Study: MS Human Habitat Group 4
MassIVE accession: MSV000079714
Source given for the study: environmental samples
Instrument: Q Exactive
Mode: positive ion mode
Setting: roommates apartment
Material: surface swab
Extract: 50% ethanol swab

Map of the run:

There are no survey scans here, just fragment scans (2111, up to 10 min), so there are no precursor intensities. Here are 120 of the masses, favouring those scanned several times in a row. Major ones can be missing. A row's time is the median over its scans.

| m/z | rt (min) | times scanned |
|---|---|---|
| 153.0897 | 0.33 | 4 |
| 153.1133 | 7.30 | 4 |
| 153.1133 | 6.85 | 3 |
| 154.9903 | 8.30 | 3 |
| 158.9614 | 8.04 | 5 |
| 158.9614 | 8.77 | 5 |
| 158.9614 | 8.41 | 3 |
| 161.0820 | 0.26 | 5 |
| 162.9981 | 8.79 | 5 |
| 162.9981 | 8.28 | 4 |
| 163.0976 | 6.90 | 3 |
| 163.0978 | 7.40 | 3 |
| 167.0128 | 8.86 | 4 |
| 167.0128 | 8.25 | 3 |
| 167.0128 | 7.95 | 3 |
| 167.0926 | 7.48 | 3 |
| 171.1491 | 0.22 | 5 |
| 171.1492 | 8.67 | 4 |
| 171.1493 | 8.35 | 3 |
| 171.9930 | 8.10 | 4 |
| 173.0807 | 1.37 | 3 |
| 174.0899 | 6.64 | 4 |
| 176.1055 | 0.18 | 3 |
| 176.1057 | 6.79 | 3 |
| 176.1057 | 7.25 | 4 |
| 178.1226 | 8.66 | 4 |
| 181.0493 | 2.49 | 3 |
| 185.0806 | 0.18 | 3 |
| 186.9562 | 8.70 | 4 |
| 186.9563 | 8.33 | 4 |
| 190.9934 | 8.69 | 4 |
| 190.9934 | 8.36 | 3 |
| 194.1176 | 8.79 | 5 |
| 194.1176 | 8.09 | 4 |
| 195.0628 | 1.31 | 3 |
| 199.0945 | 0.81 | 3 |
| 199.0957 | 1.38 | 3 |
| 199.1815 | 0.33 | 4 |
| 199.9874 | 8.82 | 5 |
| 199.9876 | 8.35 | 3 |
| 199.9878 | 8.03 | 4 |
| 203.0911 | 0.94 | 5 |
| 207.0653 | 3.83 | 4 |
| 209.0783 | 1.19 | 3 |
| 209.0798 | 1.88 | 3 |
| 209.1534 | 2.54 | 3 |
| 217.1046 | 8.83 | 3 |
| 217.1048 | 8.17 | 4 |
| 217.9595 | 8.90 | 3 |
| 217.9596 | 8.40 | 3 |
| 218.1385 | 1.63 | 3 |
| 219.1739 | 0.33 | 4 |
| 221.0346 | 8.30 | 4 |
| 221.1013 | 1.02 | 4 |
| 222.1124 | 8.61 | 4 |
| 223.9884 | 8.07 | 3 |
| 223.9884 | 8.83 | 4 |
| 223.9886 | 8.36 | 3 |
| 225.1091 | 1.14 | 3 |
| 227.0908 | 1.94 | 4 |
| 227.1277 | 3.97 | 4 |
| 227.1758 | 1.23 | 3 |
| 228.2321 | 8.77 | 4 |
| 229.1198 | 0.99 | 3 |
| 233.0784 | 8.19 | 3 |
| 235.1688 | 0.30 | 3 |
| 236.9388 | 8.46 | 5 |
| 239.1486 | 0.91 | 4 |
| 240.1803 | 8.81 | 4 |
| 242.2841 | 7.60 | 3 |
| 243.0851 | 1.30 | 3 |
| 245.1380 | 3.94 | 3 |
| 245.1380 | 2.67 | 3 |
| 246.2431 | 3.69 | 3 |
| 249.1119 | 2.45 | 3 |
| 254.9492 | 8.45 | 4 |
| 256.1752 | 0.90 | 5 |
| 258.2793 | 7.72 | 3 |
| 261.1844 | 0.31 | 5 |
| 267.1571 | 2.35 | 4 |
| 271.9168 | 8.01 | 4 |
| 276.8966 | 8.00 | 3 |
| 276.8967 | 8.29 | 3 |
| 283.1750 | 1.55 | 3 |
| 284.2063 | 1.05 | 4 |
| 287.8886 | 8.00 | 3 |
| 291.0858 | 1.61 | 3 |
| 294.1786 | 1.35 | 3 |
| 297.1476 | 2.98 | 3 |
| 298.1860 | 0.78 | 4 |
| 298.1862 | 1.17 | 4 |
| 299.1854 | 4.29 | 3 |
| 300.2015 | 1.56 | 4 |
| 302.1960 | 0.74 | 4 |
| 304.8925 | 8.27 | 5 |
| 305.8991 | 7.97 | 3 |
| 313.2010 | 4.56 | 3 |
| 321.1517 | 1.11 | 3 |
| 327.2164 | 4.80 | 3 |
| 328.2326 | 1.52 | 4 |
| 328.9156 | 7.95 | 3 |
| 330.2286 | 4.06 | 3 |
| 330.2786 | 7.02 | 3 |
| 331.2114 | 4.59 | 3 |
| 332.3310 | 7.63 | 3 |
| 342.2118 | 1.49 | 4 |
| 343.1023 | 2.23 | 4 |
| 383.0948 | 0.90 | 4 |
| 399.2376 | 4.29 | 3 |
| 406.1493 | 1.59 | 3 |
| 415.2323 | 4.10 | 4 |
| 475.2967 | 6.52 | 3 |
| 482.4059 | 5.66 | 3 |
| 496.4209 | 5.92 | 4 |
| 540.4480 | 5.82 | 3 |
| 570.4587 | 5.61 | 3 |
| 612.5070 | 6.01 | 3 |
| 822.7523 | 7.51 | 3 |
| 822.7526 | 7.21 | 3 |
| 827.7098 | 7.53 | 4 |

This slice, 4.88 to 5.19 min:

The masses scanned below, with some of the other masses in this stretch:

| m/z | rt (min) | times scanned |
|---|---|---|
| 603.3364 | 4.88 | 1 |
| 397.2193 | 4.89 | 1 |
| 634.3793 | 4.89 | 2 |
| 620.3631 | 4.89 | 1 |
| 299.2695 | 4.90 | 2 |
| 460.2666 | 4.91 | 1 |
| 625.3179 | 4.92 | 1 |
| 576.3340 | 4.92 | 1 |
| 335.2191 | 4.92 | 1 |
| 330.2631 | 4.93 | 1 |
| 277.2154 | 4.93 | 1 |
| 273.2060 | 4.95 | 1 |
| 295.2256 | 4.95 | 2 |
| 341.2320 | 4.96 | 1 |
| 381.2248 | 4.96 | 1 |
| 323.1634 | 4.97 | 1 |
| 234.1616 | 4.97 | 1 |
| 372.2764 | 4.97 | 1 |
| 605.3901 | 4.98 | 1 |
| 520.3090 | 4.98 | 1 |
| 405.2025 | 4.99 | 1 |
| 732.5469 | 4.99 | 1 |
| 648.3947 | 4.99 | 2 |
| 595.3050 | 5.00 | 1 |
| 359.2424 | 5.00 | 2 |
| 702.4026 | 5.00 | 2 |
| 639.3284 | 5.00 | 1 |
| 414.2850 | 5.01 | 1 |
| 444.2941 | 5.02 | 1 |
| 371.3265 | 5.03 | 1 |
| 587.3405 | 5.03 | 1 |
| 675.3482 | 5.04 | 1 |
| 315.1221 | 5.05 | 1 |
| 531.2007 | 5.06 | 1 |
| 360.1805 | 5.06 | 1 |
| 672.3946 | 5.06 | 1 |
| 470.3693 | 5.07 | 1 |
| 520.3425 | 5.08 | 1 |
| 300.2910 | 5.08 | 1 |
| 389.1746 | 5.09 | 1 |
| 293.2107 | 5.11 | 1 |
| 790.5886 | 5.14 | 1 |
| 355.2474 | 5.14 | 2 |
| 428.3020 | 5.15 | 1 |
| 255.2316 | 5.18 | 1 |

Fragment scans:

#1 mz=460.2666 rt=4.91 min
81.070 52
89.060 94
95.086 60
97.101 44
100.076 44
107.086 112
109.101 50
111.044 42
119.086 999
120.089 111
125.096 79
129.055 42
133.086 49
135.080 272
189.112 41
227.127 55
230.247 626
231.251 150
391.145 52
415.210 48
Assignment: By mass alone: 119.086 C9H11+, 107.086 C8H11+, 95.086 C7H11+, 89.060 C4H9O2+, 81.070 C6H9+. No confident formula. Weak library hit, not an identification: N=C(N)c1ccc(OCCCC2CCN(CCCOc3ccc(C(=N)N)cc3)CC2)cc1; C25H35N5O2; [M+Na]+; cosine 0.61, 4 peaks.

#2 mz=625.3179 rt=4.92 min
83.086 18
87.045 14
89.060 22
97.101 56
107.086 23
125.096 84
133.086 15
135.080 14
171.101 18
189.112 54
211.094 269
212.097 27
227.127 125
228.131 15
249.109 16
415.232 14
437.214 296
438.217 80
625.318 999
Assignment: Ion formula probably C30H50NaO12+.
Peaks:
- 625.318 precursor
- 437.214 C21H34NaO8+ (loss of C9H16O4)
- 249.109 C12H18NaO4+
- 227.127 C12H19O4+
- 211.094 C9H16NaO4+
- 189.112 C9H17O4+
- 171.101 C9H15O3+
- 135.080 C9H11O+
- 125.096 C8H13O+
- 107.086 C8H11+
- 97.101 C7H13+
- 89.060 C4H9O2+
- 87.045 C4H7O2+
- 83.086 C6H11+

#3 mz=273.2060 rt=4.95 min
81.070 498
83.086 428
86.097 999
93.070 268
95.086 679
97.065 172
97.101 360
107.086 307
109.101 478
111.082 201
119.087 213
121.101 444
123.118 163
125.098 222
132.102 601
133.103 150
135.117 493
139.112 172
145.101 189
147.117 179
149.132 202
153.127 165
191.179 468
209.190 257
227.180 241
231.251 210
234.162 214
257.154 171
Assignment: Precursor loses CH2O2 + H2O to 209.190. By mass alone: 153.127 C10H17O+, 109.101 C8H13+, 97.101 C7H13+, 97.065 C6H9O+, 95.086 C7H11+, 86.097 C5H12N+, 83.086 C6H11+, 81.070 C6H9+. No confident formula. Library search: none.

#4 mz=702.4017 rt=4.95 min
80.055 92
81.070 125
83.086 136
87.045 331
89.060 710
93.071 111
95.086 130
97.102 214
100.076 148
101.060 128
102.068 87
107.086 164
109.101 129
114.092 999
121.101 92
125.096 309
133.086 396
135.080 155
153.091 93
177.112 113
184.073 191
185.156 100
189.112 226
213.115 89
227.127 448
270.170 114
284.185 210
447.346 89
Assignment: By mass alone: 125.096 C8H13O+, 121.101 C9H13+, 114.092 C6H12NO+, 109.101 C8H13+, 107.086 C8H11+, 101.060 C5H9O2+, 100.076 C5H10NO+, 97.102 C7H13+, 95.086 C7H11+, 89.060 C4H9O2+, 87.045 C4H7O2+, 83.086 C6H11+, 81.070 C6H9+. No confident formula. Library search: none.

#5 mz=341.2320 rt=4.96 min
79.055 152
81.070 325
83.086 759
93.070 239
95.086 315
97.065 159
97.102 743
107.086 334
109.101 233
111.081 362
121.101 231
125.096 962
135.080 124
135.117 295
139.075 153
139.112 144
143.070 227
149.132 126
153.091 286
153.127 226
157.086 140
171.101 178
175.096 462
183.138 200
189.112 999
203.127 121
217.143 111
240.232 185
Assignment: The ion is C19H33O5+. Another ion of the same compound would help confirm this.
Peaks:
- 217.143 C11H21O4+ (loss of C8H12O)
- 203.127 C10H19O4+ (loss of C9H14O)
- 189.112 C9H17O4+ (loss of C10H16O)
- 183.138 C11H19O2+ (loss of C8H14O3)
- 175.096 C8H15O4+ (loss of C11H18O)
- 171.101 C9H15O3+ (loss of C10H18O2)
- 157.086 C8H13O3+ (loss of C11H20O2)
- 153.127 C10H17O+ (loss of C9H16O4)
- 153.091 C9H13O2+ (loss of C10H20O3)
- 149.132 C11H17+ (loss of C8H16O5)
- 143.070 C7H11O3+ (loss of C12H22O2)
- 139.112 C9H15O+
- 139.075 C8H11O2+
- 135.117 C10H15+
- 135.080 C9H11O+
- 125.096 C8H13O+
- 121.101 C9H13+
- 111.081 C7H11O+
- 109.101 C8H13+
- 107.086 C8H11+
- 97.102 C7H13+
- 97.065 C6H9O+
- 95.086 C7H11+
- 93.070 C7H9+
- 83.086 C6H11+
- 81.070 C6H9+
- 79.055 C6H7+

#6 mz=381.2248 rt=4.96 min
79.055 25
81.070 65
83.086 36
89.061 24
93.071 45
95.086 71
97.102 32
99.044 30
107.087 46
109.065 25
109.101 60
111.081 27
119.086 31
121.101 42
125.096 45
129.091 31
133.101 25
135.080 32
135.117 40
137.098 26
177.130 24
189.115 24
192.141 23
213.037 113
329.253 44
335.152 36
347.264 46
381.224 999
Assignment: Likely formula C19H34O6 ([M+Na]+, ion C19H34NaO6+). Another ion of the same compound would help confirm this.
Peaks:
- 381.224 precursor
- 213.037 C7H10NaO6+ (loss of C12H24)
- 135.117 C10H15+
- 135.080 C9H11O+
- 129.091 C7H13O2+
- 125.096 C8H13O+
- 121.101 C9H13+
- 119.086 C9H11+
- 111.081 C7H11O+
- 109.101 C8H13+
- 109.065 C7H9O+
- 99.044 C5H7O2+
- 97.102 C7H13+
- 95.086 C7H11+
- 83.086 C6H11+
- 81.070 C6H9+
- 79.055 C6H7+

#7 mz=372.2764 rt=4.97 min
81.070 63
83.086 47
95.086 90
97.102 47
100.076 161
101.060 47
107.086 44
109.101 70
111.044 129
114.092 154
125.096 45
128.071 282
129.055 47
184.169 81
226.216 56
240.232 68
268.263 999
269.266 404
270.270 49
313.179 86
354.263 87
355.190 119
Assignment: By mass alone: 128.071 C6H10NO2+, 114.092 C6H12NO+, 111.044 C6H7O2+, 109.101 C8H13+, 100.076 C5H10NO+, 95.086 C7H11+, 81.070 C6H9+. No confident formula. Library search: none.

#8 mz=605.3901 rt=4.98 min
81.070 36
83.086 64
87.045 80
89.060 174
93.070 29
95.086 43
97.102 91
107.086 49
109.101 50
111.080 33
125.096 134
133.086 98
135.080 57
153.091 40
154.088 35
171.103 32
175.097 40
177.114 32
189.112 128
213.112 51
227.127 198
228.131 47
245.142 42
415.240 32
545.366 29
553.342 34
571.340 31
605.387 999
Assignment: By mass alone: 125.096 C8H13O+, 111.080 C7H11O+, 109.101 C8H13+, 107.086 C8H11+, 97.102 C7H13+, 95.086 C7H11+, 93.070 C7H9+, 89.060 C4H9O2+, 87.045 C4H7O2+, 83.086 C6H11+, 81.070 C6H9+. Candidate ion formulas, none certain: C32H53N4O7+ 0.16. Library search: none.

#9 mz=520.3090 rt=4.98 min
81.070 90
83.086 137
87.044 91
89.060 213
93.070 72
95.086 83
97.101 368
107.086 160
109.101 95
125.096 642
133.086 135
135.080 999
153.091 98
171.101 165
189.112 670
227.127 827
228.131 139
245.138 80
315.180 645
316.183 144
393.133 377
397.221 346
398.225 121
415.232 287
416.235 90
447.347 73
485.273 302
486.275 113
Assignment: Ion formula probably C25H46NO10+.
Peaks:
- 485.273 C25H41O9+ (loss of H2O + NH3)
- 415.232 C21H35O8+ (loss of C4H11NO2)
- 315.180 C16H27O6+
- 245.138 C12H21O5+
- 227.127 C12H19O4+
- 189.112 C9H17O4+
- 171.101 C9H15O3+
- 153.091 C9H13O2+
- 135.080 C9H11O+
- 125.096 C8H13O+
- 109.101 C8H13+
- 107.086 C8H11+
- 97.101 C7H13+
- 95.086 C7H11+
- 93.070 C7H9+
- 89.060 C4H9O2+
- 87.044 C4H7O2+
- 83.086 C6H11+
- 81.070 C6H9+

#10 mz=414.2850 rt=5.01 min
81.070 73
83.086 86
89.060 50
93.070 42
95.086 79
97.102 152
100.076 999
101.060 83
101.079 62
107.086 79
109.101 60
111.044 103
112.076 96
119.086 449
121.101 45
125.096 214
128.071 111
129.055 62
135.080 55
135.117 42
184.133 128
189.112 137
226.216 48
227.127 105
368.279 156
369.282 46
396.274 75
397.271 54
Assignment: Likely formula C22H39NO6 ([M+H]+, ion C22H40NO6+).
Peaks:
- 396.274 C22H38NO5+ (loss of H2O)
- 368.279 C21H38NO4+ (loss of CH2O2)
- 227.127 C12H19O4+ (loss of C10H21NO2)
- 226.216 C14H28NO+ (loss of C8H12O5)
- 189.112 C9H17O4+
- 184.133 C10H18NO2+
- 135.117 C10H15+
- 135.080 C9H11O+
- 129.055 C6H9O3+
- 128.071 C6H10NO2+
- 125.096 C8H13O+
- 121.101 C9H13+
- 119.086 C9H11+
- 112.076 C6H10NO+
- 111.044 C6H7O2+
- 109.101 C8H13+
- 107.086 C8H11+
- 101.060 C5H9O2+
- 100.076 C5H10NO+
- 97.102 C7H13+
- 95.086 C7H11+
- 93.070 C7H9+
- 83.086 C6H11+
- 81.070 C6H9+
Possible structures for C22H39NO6 [M+H]+ (probability):
- CC(=O)CCC(NC(=O)CCCCCCCCCCCCCCC(=O)O)C(=O)O 26%
- not listed 74%

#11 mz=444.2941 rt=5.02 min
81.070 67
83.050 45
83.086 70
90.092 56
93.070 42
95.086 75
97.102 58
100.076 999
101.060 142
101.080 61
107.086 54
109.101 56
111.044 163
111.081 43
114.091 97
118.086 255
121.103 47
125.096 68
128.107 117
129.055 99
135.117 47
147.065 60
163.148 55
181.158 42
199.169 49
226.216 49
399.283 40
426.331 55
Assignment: Candidate ion formulas, none certain: C23H42NO7+ 0.71. If right, neutral C23H41NO7, [M+H]+. Under C23H42NO7+: assigned ions: 226.216 C14H28NO+, 199.169 C12H23O2+, 181.158 C12H21O+, 163.148 C12H19+, 147.065 C6H11O4+, 135.117 C10H15+, 129.055 C6H9O3+, 128.107 C7H14NO+, 125.096 C8H13O+, 118.086 C5H12NO2+, 114.091 C6H12NO+, 111.081 C7H11O+, 111.044 C6H7O2+, 109.101 C8H13+, 107.086 C8H11+, 101.060 C5H9O2+, 100.076 C5H10NO+, 97.102 C7H13+, 95.086 C7H11+, 93.070 C7H9+, 90.092 C4H12NO+, 83.086 C6H11+, 83.050 C5H7O+, 81.070 C6H9+. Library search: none.

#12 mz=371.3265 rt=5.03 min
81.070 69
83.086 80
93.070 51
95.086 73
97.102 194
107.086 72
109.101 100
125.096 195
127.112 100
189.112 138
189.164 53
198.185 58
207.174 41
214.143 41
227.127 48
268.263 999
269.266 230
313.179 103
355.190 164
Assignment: The ion is C21H43N2O3+.
Peaks:
- 268.263 C17H34NO+ (loss of C4H9NO2)
- 214.143 C11H20NO3+ (loss of C10H23N)
- 198.185 C12H24NO+ (loss of C9H19NO2)
- 189.164 C14H21+
- 127.112 C8H15O+
- 125.096 C8H13O+
- 109.101 C8H13+
- 107.086 C8H11+
- 97.102 C7H13+
- 95.086 C7H11+
- 93.070 C7H9+
- 83.086 C6H11+
- 81.070 C6H9+

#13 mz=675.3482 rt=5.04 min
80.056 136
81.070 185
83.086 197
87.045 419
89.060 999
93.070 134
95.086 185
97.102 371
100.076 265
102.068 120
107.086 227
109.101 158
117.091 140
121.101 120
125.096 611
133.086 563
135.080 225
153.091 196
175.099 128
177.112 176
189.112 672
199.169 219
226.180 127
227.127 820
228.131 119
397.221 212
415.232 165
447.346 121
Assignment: By mass alone: 125.096 C8H13O+, 121.101 C9H13+, 117.091 C6H13O2+, 109.101 C8H13+, 107.086 C8H11+, 100.076 C5H10NO+, 97.102 C7H13+, 95.086 C7H11+, 93.070 C7H9+, 89.060 C4H9O2+, 87.045 C4H7O2+, 83.086 C6H11+, 81.070 C6H9+. Candidate ion formulas, none certain: C35H51N2O11+ 0.22. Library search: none.

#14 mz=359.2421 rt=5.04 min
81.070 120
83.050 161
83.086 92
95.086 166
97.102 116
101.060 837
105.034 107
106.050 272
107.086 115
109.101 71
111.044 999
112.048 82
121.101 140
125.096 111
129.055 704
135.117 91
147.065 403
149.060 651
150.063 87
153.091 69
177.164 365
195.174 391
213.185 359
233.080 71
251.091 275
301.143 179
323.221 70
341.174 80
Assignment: Elutes with scan 6, and together they fit one molecule, C19H34O6, as [M+Na]+ there and [M+H]+ here. So this ion is probably C19H35O6+.
Peaks:
- 323.221 C19H31O4+ (loss of 2 H2O)
- 213.185 C13H25O2+ (loss of C6H10O4)
- 195.174 C13H23O+ (loss of C6H12O5)
- 177.164 C13H21+ (loss of C6H14O6)
- 153.091 C9H13O2+
- 149.060 C9H9O2+
- 147.065 C6H11O4+
- 135.117 C10H15+
- 129.055 C6H9O3+
- 125.096 C8H13O+
- 121.101 C9H13+
- 111.044 C6H7O2+
- 109.101 C8H13+
- 107.086 C8H11+
- 105.034 C7H5O+
- 101.060 C5H9O2+
- 97.102 C7H13+
- 95.086 C7H11+
- 83.086 C6H11+
- 83.050 C5H7O+
- 81.070 C6H9+

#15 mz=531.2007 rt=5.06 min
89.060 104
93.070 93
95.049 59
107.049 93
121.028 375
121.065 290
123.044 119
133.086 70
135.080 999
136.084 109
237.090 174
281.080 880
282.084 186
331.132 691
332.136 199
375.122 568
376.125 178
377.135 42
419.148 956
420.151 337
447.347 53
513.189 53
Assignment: By mass alone: 123.044 C7H7O2+, 121.065 C8H9O+, 107.049 C7H7O+, 95.049 C6H7O+, 93.070 C7H9+, 89.060 C4H9O2+. Candidate ion formulas, none certain: C23H35N2O10S+ 0.18. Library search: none.

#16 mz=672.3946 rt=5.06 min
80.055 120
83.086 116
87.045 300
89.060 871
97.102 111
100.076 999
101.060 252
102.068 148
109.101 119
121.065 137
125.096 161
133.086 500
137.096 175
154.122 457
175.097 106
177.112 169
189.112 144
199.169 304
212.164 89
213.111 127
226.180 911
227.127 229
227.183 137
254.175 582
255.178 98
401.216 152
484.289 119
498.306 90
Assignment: Ion formula probably C34H58NO12+.
Peaks:
- 498.306 C26H44NO8+ (loss of C8H14O4)
- 484.289 C25H42NO8+ (loss of C9H16O4)
- 401.216 C20H33O8+
- 254.175 C14H24NO3+
- 227.127 C12H19O4+
- 226.180 C13H24NO2+
- 213.111 C11H17O4+
- 212.164 C12H22NO2+
- 199.169 C12H23O2+
- 189.112 C9H17O4+
- 177.112 C8H17O4+
- 175.097 C8H15O4+
- 154.122 C9H16NO+
- 137.096 C9H13O+
- 125.096 C8H13O+
- 121.065 C8H9O+
- 109.101 C8H13+
- 101.060 C5H9O2+
- 100.076 C5H10NO+
- 97.102 C7H13+
- 89.060 C4H9O2+
- 87.045 C4H7O2+
- 83.086 C6H11+

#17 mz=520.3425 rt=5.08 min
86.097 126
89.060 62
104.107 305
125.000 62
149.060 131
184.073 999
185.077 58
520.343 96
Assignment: Likely formula C26H50NO7P ([M+H]+, ion C26H51NO7P+). Class: Glycerophospholipids.
Peaks:
- 520.343 precursor
- 184.073 C5H15NO4P+
- 149.060 C9H9O2+
- 125.000 C2H6O4P+
- 104.107 C5H14NO+
- 86.097 C5H12N+

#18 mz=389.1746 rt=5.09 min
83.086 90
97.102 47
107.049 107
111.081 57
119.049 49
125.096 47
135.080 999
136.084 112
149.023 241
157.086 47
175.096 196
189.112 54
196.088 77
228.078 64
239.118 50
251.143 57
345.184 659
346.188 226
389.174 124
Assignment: Precursor loses CO2 to 345.184. Candidate ion formulas, none certain: C25H25O4+ 0.83. Under C25H25O4+: assigned product ions: 345.184 C24H25O2+, 251.143 C18H19O+, 189.112 C9H17O4+, 175.096 C8H15O4+, 157.086 C8H13O3+, 149.023 C8H5O3+, 135.080 C9H11O+, 125.096 C8H13O+, 119.049 C8H7O+, 111.081 C7H11O+, 107.049 C7H7O+, 97.102 C7H13+, 83.086 C6H11+. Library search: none.

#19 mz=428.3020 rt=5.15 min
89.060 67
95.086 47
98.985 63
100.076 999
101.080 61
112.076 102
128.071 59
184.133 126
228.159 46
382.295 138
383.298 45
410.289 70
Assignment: Candidate ion formulas, none certain: C23H42NO6+ 0.75. If right, neutral C23H41NO6, [M+H]+. Under C23H42NO6+: fragment formulas: 410.289 C23H40NO5+, 382.295 C22H40NO4+, 228.159 C12H22NO3+, 184.133 C10H18NO2+, 128.071 C6H10NO2+, 112.076 C6H10NO+, 100.076 C5H10NO+, 95.086 C7H11+. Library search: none.

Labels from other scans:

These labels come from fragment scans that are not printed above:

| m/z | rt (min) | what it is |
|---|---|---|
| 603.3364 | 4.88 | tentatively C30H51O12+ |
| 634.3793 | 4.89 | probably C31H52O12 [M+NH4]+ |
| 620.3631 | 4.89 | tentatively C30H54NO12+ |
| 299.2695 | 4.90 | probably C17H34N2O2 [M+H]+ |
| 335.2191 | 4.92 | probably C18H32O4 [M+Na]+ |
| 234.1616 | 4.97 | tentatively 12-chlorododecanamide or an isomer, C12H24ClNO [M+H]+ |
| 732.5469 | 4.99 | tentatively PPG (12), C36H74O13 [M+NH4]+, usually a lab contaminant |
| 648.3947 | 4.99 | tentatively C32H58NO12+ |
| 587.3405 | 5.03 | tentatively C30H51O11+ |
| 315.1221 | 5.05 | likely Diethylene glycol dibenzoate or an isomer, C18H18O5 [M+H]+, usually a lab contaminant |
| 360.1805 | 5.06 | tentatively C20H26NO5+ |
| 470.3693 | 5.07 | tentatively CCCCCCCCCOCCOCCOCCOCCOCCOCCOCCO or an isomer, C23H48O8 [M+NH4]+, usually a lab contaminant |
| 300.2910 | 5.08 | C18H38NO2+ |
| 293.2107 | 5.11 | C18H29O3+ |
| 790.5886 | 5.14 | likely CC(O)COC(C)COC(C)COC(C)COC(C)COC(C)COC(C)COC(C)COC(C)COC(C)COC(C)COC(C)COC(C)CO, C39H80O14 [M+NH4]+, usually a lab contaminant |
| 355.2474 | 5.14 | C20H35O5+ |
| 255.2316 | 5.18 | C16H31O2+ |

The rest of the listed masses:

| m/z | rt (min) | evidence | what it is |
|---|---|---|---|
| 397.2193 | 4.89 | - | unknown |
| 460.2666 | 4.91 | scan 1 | unknown |
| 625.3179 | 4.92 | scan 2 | tentatively C30H50NaO12+ |
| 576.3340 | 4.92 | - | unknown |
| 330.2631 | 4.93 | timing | probably [M+NH4]+ of the molecule that gives 335.2191 (C18H32O4) |
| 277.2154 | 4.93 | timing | probably [M+H-2H2O]+ of the molecule that gives 335.2191 (C18H32O4) |
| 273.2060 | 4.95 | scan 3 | unknown |
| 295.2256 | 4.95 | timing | probably [M+H-H2O]+ of the molecule that gives 335.2191 (C18H32O4) |
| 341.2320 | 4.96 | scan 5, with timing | probably [M+H-H2O]+ of the molecule that gives 359.2424 (C19H34O6) |
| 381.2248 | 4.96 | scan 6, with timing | probably [M+Na]+ of the molecule that gives 359.2424 (C19H34O6) |
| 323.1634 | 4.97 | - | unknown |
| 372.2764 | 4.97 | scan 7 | unknown |
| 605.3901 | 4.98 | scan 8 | unknown |
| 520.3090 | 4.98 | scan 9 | tentatively C25H46NO10+ |
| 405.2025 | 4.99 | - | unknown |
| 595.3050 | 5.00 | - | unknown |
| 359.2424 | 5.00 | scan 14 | probably C19H34O6 [M+H]+ |
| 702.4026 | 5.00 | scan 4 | unknown |
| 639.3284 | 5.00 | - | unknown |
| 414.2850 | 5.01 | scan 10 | probably C22H39NO6 [M+H]+ |
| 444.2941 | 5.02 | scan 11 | unknown |
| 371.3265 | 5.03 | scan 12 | C21H43N2O3+ |
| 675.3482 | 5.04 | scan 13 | unknown |
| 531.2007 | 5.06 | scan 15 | unknown |
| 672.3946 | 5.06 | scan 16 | tentatively C34H58NO12+ |
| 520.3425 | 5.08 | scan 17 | probably C26H50NO7P [M+H]+ |
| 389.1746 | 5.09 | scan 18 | unknown |
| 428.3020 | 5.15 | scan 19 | unknown |

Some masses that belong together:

- At 4.92 min, 4 masses probably come from one molecule, C18H32O4: 335.2191 [M+Na]+, 330.2631 [M+NH4]+, 295.2256 [M+H-H2O]+ and 277.2154 [M+H-2H2O]+.
- At 5.00 min, 3 masses probably come from one molecule, C19H34O6: 359.2424 [M+H]+, 381.2248 [M+Na]+ and 341.2320 [M+H-H2O]+.